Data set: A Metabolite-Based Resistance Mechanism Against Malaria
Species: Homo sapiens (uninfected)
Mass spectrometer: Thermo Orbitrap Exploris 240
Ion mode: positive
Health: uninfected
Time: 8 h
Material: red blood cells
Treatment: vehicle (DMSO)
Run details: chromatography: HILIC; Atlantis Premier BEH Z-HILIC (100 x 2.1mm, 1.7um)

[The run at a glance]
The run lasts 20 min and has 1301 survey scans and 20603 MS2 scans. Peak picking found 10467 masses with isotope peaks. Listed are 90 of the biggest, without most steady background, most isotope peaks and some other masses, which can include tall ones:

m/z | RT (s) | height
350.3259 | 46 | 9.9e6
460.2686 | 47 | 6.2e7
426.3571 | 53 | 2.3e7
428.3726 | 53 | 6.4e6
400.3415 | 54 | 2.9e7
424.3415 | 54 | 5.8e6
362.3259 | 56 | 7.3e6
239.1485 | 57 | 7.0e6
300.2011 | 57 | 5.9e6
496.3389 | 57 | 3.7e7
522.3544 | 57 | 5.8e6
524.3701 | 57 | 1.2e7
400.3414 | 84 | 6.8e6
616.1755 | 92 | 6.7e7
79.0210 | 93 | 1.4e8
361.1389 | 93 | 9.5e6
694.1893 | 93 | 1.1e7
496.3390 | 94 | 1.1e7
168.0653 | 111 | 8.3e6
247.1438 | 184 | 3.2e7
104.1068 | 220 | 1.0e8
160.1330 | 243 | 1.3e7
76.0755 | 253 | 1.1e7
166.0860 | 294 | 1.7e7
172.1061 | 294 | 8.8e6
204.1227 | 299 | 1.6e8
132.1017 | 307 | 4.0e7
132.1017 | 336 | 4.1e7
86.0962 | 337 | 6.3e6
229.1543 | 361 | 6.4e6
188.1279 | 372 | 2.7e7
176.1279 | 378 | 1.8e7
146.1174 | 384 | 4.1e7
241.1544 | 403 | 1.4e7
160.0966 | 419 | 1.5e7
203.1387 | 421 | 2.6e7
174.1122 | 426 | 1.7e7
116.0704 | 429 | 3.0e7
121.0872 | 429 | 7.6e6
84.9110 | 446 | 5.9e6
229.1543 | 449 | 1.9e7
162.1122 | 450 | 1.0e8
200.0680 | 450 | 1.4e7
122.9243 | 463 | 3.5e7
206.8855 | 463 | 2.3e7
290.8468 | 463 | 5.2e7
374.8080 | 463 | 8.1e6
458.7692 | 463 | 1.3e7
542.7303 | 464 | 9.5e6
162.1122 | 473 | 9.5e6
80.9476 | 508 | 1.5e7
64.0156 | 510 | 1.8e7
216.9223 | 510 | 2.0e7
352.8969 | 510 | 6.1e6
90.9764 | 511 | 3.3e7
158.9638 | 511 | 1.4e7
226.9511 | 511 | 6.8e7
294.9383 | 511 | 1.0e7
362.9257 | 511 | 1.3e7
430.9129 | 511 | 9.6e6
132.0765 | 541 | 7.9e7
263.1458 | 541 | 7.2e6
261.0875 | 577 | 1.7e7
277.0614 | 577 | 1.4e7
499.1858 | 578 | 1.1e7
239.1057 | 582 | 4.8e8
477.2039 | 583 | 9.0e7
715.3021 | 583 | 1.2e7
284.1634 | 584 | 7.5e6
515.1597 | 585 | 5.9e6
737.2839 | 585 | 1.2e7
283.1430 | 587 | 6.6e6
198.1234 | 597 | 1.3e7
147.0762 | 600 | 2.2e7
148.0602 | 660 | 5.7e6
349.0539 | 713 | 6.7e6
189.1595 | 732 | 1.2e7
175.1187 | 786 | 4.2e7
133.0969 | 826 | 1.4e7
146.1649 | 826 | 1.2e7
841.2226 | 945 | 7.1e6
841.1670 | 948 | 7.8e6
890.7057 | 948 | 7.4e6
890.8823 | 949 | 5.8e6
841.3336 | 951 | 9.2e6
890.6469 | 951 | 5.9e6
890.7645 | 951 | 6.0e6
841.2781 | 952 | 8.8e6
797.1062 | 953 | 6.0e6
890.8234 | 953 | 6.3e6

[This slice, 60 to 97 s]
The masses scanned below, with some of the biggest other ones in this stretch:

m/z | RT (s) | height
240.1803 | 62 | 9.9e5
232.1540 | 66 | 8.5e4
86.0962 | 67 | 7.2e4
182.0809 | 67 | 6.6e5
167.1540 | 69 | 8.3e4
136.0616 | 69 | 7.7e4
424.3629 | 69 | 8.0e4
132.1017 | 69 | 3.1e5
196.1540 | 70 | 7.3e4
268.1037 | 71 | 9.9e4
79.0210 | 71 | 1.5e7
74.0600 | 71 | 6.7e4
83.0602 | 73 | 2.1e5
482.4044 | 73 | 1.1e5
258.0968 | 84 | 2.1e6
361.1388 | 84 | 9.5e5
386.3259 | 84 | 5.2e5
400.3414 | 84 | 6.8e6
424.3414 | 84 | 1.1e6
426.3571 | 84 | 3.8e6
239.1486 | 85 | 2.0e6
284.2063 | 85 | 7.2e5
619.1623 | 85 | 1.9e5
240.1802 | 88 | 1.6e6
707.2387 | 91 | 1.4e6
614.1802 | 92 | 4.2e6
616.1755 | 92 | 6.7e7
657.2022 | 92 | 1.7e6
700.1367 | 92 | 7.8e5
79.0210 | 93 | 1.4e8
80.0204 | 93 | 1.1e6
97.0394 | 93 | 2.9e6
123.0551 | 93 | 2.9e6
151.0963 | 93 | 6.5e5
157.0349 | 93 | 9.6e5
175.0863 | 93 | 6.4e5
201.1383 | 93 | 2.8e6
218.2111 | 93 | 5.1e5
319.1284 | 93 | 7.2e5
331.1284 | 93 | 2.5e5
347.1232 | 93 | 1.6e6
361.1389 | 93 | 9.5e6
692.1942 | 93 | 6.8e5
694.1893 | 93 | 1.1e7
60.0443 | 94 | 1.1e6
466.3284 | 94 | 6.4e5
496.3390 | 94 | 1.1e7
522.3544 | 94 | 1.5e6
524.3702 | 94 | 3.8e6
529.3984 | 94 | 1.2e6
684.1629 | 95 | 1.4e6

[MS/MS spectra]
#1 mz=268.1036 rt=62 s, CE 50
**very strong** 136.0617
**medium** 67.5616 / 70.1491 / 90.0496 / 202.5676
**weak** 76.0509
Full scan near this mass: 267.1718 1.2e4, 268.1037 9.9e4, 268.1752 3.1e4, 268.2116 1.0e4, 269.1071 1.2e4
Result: Losses from the precursor: C5H8O4 to 136.0617. Ion formula C10H14N5O4+; adduct and structure open. Confidence 0.96.
Structure candidates for C10H13N5O4 [M+H]+, most likely first: 2-(hydroxymethyl)-5-(2-imino-1H-purin-9-yl)oxolane-3,4-diol, N=c1nc2c(c[nH]1)ncn2C1OC(CO)C(O)C1O (0.16) | Adenosine, Nc1ncnc2c1ncn2C1OC(CO)C(O)C1O (0.05) | 2-(6-aminopurin-9-yl)oxane-3,4,5-triol, Nc1ncnc2c1ncn2C1OCC(O)C(O)C1O (0.04) | none of these (0.75)

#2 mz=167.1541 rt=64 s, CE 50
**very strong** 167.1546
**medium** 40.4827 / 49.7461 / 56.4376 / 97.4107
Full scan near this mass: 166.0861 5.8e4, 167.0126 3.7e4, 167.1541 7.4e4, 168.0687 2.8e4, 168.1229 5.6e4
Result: Tentative composition C10H19N2+. A better scan would help confirm this.

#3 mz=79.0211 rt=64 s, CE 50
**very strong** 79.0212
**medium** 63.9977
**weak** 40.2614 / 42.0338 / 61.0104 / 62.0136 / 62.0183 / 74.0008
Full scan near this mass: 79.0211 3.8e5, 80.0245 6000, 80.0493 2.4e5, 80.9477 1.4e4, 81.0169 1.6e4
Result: Losses from the precursor: H2O to 61.0104. Likely Dimethyl sulfoxide, C[S+](C)[O-] (C2H6OS, [M+H]+). Confidence 0.89.
Structure candidates for C2H6OS [M+H]+, most likely first: Dimethyl sulfoxide, C[S+](C)[O-] (0.89) | none of these (0.11)

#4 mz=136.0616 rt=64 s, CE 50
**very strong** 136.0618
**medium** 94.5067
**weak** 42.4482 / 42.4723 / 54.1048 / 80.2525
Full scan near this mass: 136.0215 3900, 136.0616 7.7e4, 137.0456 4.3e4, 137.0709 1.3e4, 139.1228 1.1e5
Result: Ion formula C5H6N5+; adduct and structure open. A better scan would help confirm this.

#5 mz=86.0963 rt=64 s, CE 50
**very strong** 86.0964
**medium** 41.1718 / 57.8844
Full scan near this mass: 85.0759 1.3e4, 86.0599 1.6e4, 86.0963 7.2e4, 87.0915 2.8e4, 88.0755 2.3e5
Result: Ion formula C5H12N+; adduct and structure open. A better scan would help confirm this.

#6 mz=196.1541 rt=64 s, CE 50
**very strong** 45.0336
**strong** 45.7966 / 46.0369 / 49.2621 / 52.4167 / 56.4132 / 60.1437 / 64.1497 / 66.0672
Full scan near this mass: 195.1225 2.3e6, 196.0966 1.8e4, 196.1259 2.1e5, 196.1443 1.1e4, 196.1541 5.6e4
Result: Tentative composition C8H22NO4+. Much of the strong signal is not assigned to this ion. The spectrum may be mixed.

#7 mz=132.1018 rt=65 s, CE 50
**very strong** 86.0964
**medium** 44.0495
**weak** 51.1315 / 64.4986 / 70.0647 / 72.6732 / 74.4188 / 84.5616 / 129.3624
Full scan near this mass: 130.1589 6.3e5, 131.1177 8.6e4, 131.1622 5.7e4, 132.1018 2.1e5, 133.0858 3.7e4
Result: Losses from the precursor: CH2O2 to 86.0964. Ion C6H14NO2+, likely [M+H]+ of C6H13NO2; structure open. Confidence 0.83. Class: Carboxylic acids and derivatives.
Structure candidates for C6H13NO2 [M+H]+, most likely first: Isoleucine, CCC(C)C(N)C(=O)O (0.14) | Leucine, CC(C)CC(N)C(=O)O (0.03) | none of these (0.83)

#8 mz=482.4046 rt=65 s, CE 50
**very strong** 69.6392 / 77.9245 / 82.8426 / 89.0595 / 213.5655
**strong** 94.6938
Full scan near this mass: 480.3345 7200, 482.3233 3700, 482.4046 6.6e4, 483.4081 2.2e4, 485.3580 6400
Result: Ion formula C25H56NO7+; adduct and structure open. A better scan would help confirm this. Much of the strong signal is not assigned to this ion.

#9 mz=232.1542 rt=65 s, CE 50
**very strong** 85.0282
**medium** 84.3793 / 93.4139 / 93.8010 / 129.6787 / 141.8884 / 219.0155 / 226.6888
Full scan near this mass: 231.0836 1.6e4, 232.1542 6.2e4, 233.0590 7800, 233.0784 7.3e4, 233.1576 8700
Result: Ion formula C11H22NO4+; adduct and structure open. Much of the strong signal is not assigned to this ion.

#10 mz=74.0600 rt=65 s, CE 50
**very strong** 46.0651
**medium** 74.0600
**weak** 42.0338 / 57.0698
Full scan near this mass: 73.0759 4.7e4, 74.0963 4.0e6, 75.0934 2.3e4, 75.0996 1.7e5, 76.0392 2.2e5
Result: Losses from the precursor: CO to 46.0651. Ion C3H8NO+, likely [M+H]+ of C3H7NO; structure open. Confidence 0.83. The spectrum may be mixed.
Structure candidates for C3H7NO [M+H]+, most likely first: Dimethylformamide, CN(C)C=O (0.38) | N-Methylacetamide, CNC(C)=O (0.09) | 2-methyloxiran-2-amine, CC1(N)CO1 (0.07) | none of these (0.46)

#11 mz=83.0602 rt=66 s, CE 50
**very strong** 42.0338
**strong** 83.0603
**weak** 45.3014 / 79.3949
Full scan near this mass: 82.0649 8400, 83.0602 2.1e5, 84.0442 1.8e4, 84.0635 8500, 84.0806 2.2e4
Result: Ion formula C4H7N2+; adduct and structure open. A better scan would help confirm this. Confidence 0.97.

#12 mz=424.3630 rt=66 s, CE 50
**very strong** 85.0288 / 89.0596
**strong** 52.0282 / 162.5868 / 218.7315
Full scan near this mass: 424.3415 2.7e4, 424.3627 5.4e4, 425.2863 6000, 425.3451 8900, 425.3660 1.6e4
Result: Likely Laureth-5, CCCCCCCCCCCCOCCOCCOCCOCCOCCO or a close isomer (C22H46O6, [M+NH4]+). A better scan would help confirm this. Confidence 0.77.
Structure candidates for C22H46O6 [M+NH4]+, most likely first: Laureth-5, CCCCCCCCCCCCOCCOCCOCCOCCOCCO (0.30) | none of these (0.70)

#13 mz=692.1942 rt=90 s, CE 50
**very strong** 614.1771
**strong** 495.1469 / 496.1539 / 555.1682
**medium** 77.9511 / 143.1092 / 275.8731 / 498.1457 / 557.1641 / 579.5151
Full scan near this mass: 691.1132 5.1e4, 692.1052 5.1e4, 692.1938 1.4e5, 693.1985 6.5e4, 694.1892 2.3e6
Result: Tentative formulas, best first: C28H39NO17P+, score 0.51; C29H39ClNO16+, score 0.13; C30H39KNO15+, score 0.08. If C28H39NO17P+: peaks explained: 557.1641 C21H34O15P+, 495.1469 C16H32O15P+.

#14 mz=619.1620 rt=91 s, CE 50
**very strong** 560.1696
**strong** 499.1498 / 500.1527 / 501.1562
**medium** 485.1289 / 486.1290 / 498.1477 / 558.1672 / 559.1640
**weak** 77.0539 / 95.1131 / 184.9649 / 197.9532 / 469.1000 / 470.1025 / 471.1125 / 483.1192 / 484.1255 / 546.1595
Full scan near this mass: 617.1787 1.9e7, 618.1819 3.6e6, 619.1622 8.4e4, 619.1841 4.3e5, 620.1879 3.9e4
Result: Tentative formulas, best first: C35H28N2O7P+, score 0.11. The spectrum may be mixed.

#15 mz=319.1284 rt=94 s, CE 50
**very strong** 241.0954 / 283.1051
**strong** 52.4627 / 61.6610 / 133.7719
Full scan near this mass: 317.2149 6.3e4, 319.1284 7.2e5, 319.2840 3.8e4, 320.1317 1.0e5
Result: Ion formula C16H19N2O5+; adduct and structure open. A better scan would help confirm this.

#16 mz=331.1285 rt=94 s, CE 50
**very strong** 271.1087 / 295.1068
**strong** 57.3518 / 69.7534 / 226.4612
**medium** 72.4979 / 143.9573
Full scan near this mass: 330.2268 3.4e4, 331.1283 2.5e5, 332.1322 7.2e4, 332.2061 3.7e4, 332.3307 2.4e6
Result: Losses from the precursor: 2 H2O to 295.1068, C2H4O2 to 271.1087. Ion formula C17H19N2O5+; adduct and structure open. A better scan would help confirm this.

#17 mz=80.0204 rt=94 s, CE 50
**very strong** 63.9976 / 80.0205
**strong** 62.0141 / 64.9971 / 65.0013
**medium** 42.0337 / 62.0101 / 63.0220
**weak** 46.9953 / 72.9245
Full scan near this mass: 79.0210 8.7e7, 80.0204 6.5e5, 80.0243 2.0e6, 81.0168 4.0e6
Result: No annotation. The spectrum may be mixed.

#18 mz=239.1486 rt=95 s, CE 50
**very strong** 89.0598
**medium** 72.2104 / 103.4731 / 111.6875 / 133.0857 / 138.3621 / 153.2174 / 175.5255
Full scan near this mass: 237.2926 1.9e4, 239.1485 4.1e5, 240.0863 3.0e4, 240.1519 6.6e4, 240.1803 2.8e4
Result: Ion formula C10H23O6+; adduct and structure open. A better scan would help confirm this. Confidence 0.96.
Structure candidates for C10H22O6 [M+H]+, most likely first: pentaethylene glycol, OCCOCCOCCOCCOCCO (0.33) | none of these (0.67)

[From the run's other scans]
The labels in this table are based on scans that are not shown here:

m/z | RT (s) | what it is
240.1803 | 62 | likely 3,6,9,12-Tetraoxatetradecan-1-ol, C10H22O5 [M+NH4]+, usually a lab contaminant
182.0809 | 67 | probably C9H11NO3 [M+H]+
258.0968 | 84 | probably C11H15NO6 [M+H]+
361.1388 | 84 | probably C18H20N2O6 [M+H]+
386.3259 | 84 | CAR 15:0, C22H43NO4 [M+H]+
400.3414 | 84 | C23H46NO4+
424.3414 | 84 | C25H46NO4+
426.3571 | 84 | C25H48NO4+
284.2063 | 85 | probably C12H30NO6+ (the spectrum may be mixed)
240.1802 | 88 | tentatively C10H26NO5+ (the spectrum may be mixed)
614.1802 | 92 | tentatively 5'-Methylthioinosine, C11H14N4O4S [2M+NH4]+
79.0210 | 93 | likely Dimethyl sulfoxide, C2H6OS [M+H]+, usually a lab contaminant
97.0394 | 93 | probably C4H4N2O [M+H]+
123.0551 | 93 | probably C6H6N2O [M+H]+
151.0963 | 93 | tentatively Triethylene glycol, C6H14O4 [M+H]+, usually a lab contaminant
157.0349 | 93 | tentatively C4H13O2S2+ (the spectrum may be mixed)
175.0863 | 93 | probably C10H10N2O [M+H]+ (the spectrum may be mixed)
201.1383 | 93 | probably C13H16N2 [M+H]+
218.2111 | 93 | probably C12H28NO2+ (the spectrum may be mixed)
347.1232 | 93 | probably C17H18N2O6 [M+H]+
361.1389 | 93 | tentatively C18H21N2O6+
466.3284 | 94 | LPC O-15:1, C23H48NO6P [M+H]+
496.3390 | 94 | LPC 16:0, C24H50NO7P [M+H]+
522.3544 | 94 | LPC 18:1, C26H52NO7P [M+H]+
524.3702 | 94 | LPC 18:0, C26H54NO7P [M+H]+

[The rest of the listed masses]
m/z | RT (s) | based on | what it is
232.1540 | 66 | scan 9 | probably C11H22NO4+ (the spectrum may be mixed)
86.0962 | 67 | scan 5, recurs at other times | probably C5H12N+ (perhaps background, or a peak's tail)
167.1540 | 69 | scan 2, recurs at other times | tentatively C10H19N2+ (perhaps background, or a peak's tail)
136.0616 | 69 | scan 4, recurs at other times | probably C5H6N5+ (perhaps background, or a peak's tail)
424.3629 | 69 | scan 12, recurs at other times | likely Laureth-5 or an isomer, C22H46O6 [M+NH4]+, usually a lab contaminant (perhaps background, or a peak's tail)
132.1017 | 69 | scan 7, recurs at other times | probably C6H13NO2 [M+H]+ (perhaps background, or a peak's tail)
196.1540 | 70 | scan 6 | tentatively C8H22NO4+ (the spectrum may be mixed)
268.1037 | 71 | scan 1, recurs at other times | C10H14N5O4+ (perhaps background, or a peak's tail)
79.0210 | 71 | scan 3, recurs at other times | likely Dimethyl sulfoxide, C2H6OS [M+H]+, usually a lab contaminant (perhaps background, or a peak's tail)
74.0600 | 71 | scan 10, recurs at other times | probably C3H7NO [M+H]+ (the spectrum may be mixed) (perhaps background, or a peak's tail)
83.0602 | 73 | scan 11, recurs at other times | probably C4H7N2+ (perhaps background, or a peak's tail)
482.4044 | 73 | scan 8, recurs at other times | probably C25H56NO7+ (the spectrum may be mixed) (perhaps background, or a peak's tail)
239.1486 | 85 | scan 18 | probably C10H23O6+
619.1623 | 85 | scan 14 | unassigned
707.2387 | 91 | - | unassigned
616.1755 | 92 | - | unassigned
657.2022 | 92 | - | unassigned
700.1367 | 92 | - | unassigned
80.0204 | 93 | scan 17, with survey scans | probably an isotope peak of 79.0210
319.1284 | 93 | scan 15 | probably C16H19N2O5+
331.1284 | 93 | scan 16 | probably C17H19N2O5+
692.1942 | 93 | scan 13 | unassigned
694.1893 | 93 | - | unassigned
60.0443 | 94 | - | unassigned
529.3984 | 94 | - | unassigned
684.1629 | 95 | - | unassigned